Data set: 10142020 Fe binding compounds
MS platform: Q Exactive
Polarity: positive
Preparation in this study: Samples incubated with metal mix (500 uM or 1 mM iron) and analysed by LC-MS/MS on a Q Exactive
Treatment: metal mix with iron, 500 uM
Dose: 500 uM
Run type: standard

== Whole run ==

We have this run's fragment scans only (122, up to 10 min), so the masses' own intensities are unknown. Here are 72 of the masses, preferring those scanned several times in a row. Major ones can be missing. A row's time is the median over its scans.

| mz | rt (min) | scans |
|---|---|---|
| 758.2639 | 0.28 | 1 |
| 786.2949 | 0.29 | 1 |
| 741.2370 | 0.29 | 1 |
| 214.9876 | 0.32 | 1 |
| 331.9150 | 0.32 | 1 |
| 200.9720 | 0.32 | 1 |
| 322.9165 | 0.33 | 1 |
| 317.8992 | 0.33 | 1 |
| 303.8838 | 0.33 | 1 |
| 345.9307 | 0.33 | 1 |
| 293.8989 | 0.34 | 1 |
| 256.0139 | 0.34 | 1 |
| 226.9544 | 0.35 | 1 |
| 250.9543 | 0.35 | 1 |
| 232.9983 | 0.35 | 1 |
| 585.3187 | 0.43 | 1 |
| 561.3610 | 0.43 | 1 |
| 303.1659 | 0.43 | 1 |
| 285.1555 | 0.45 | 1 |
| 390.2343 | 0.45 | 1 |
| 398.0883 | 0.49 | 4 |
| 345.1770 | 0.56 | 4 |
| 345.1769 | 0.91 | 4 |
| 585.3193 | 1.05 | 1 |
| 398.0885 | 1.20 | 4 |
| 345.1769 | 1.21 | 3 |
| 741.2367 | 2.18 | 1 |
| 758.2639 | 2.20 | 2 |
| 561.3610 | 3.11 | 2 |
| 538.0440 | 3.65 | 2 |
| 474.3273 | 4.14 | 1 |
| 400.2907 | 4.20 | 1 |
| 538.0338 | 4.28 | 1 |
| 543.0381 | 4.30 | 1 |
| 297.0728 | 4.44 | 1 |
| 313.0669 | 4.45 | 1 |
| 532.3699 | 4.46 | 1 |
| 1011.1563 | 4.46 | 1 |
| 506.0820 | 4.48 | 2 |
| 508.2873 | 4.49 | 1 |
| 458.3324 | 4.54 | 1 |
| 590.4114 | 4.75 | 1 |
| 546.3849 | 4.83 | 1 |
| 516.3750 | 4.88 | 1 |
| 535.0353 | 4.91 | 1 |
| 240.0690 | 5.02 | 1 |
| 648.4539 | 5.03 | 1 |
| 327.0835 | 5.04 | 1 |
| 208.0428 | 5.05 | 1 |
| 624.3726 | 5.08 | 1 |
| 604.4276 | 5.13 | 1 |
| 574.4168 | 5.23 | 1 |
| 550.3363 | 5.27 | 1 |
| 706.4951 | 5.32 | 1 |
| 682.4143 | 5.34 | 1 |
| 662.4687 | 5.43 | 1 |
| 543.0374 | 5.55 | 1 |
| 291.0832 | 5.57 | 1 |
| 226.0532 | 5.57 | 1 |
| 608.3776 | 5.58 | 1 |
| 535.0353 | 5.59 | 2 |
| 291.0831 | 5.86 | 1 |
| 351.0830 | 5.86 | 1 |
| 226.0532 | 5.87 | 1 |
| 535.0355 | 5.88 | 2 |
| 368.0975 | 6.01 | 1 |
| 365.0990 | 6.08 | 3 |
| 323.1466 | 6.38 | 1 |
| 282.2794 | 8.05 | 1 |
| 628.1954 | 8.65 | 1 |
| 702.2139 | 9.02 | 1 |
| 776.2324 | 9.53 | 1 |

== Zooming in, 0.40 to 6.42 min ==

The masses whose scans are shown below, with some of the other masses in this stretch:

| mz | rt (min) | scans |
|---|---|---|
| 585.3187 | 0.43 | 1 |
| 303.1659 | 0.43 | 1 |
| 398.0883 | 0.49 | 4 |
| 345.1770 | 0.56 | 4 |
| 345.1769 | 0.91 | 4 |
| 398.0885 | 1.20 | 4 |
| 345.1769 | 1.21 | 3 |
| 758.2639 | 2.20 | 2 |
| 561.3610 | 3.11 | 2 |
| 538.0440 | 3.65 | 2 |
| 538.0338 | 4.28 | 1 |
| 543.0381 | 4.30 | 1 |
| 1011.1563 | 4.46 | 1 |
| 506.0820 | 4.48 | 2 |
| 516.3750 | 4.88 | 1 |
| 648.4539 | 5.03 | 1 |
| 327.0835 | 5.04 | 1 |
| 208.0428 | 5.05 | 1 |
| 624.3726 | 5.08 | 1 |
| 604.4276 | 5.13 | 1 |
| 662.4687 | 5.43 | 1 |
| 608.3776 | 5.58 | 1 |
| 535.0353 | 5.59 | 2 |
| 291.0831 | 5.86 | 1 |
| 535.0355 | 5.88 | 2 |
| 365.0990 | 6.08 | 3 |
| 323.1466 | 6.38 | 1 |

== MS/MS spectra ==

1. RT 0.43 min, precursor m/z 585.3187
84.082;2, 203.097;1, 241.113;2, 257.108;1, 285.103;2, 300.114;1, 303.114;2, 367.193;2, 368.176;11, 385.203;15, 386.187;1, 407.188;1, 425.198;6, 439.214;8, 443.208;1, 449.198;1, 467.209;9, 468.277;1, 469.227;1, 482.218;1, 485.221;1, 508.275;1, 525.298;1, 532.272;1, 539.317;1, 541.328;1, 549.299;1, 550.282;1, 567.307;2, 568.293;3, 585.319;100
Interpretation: Mass differences fit NH3 to 568.293. Tentative formulas, best first: C32H45N2O8+ 0.69; C27H50N2NaO8S+ 0.09. Assuming C32H45N2O8+: assigned product ions: 568.293 C32H42NO8+, 567.307 C32H43N2O7+, 550.282 C32H40NO7+, 549.299 C32H41N2O6+, 532.272 C32H38NO6+, 468.277 C28H38NO5+, 467.209 C27H31O7+, 443.208 C25H31O7+, 439.214 C26H31O6+, 425.198 C25H29O6+, 407.188 C25H27O5+, 385.203 C23H29O5+, 367.193 C23H27O4+, 303.114 C19H15N2O2+, 285.103 C19H13N2O+, 257.108 C18H13N2+, 84.082 C5H10N+.

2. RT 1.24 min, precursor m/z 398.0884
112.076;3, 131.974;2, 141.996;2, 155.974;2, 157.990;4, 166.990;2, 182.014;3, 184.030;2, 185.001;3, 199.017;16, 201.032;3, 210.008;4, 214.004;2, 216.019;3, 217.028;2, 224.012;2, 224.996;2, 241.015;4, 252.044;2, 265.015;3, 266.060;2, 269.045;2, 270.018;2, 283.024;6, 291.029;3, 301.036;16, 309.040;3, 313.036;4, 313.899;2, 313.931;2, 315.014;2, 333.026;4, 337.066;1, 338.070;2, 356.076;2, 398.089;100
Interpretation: Mass differences fit C2H4O2 to 338.070. Small ions: 112.076 C6H10NO+. Tentative formulas, best first: C12H22N3O8P2+ 0.09.

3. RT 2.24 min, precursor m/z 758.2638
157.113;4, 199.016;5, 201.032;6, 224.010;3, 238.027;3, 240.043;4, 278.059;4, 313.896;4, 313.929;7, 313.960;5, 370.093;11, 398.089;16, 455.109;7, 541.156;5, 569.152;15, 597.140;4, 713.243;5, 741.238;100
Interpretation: Mass differences fit NH3 to 741.238. Tentative formulas, best first: C35H45NNaO16+ 0.42.

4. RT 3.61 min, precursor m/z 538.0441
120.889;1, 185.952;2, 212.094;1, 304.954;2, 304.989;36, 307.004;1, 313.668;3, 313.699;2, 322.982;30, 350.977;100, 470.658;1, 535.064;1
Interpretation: Tentative formulas, best first: C19H17NNaO16+ 0.13.

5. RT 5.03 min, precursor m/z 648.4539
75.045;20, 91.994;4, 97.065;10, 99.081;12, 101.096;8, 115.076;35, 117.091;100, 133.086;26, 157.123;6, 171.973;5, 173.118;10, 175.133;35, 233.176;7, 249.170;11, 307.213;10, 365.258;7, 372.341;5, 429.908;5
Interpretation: C30H66NO13+; most likely C30H62O13 as [M+NH4]+. No structure assigned. (p = 0.87). Likely class: Glycerolipids.
Peaks:
75.045 C3H7O2+
97.065 C6H9O+
99.081 C6H11O+
101.096 C6H13O+
115.076 C6H11O2+
117.091 C6H13O2+
133.086 C6H13O3+
157.123 C9H17O2+
173.118 C9H17O3+
175.133 C9H19O3+
233.176 C12H25O4+
249.170 C12H25O5+
307.213 C15H31O6+

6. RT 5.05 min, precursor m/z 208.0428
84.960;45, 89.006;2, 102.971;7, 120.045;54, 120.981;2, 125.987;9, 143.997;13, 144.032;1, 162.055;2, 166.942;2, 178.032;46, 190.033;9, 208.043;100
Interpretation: C10H10NO2S+; most likely C10H9NO2S as [M+H]+. No structure assigned. (p = 0.86).
Peaks:
120.045 C7H6NO+
178.032 C9H8NOS+
190.033 C10H8NOS+
208.043 C10H10NO2S+ precursor
Ranked candidates for C10H9NO2S [M+H]+:
2-(2-hydroxyphenyl)-4,5-dihydro-1,3-thiazole-4-carbaldehyde, O=CC1CSC(c2ccccc2O)=N1 0.07
2-[5-(hydroxymethyl)-1,3-thiazol-2-yl]phenol, OCc1cnc(-c2ccccc2O)s1 0.07
none of these 0.86

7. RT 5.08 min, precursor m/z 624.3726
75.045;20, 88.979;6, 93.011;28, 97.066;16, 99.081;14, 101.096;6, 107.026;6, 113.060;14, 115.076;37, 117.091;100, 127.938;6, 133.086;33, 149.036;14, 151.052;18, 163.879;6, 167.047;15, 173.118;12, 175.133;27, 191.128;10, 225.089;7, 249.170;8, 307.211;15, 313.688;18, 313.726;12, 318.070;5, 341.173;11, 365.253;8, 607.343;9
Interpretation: Small ions: 99.081 C6H11O+, 97.066 C6H9O+, 75.045 C3H7O2+.

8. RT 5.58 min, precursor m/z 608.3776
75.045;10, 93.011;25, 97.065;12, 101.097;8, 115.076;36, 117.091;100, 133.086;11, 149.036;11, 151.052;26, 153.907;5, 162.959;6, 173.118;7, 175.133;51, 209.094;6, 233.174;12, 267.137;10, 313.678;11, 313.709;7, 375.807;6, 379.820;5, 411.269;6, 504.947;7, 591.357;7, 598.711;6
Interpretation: Small ions: 115.076 C6H11O2+, 101.097 C6H13O+, 97.065 C6H9O+, 75.045 C3H7O2+.

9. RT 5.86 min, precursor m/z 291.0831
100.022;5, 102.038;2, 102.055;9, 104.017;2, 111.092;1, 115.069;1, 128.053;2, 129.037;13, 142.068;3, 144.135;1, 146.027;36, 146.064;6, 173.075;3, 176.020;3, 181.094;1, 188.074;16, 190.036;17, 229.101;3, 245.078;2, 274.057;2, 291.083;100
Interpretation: Ion formula probably C11H19N2O3S2+. (p = 0.82).
Peaks:
100.022 C4H6NS+
102.038 C4H8NS+
102.055 C4H8NO2+
104.017 C3H6NOS+
111.092 C6H11N2+
128.053 C6H10NS+
129.037 C6H9OS+
142.068 C7H12NS+
146.027 C5H8NO2S+
146.064 C6H12NOS+
173.075 C7H13N2OS+
176.020 C6H10NOS2+
188.074 C8H14NO2S+
190.036 C7H12NOS2+
229.101 C10H17N2O2S+
245.078 C10H17N2OS2+
274.057 C11H16NO3S2+
291.083 C11H19N2O3S2+ precursor

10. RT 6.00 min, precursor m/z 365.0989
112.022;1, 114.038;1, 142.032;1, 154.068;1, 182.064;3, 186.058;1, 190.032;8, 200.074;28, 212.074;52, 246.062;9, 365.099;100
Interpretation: Ion formula probably C17H21N2O3S2+. (p = 0.80).
Peaks:
182.064 C9H12NOS+
190.032 C10H8NOS+
200.074 C9H14NO2S+
212.074 C10H14NO2S+
246.062 C10H16NO2S2+
365.099 C17H21N2O3S2+ precursor

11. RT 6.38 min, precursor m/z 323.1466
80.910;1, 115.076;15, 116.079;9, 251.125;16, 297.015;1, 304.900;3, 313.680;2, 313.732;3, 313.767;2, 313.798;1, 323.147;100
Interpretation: Ion formula probably C15H24NaO6+. (p = 0.50).
Peaks:
115.076 C6H11O2+
251.125 C12H20NaO4+
323.147 C15H24NaO6+ precursor

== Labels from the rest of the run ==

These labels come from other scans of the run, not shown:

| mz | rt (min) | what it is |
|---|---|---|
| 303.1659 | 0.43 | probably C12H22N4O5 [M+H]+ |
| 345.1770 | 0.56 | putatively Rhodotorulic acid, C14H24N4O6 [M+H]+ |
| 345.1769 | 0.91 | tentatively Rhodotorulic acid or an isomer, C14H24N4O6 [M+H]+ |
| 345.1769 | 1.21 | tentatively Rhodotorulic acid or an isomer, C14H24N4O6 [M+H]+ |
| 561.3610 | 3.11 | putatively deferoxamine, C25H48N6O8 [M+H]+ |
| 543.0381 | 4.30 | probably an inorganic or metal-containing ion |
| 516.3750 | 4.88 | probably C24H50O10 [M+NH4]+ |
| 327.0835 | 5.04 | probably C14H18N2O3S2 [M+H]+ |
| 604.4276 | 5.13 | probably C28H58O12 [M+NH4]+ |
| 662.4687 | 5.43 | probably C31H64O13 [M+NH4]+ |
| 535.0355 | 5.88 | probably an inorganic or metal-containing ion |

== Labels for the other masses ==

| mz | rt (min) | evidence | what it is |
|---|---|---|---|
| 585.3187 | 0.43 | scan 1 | unknown |
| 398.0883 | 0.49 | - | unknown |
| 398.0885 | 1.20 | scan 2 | unknown |
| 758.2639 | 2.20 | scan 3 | unknown |
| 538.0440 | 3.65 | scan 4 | unknown |
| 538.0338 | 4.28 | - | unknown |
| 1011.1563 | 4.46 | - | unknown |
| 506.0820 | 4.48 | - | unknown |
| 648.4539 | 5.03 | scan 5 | probably C30H62O13 [M+NH4]+ |
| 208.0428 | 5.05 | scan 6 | probably C10H9NO2S [M+H]+ |
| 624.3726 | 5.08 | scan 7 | unknown |
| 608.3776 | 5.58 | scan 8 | unknown |
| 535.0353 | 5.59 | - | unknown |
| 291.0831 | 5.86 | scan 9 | tentatively C11H19N2O3S2+ |
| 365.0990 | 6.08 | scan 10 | tentatively C17H21N2O3S2+ |
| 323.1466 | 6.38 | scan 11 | tentatively C15H24NaO6+ |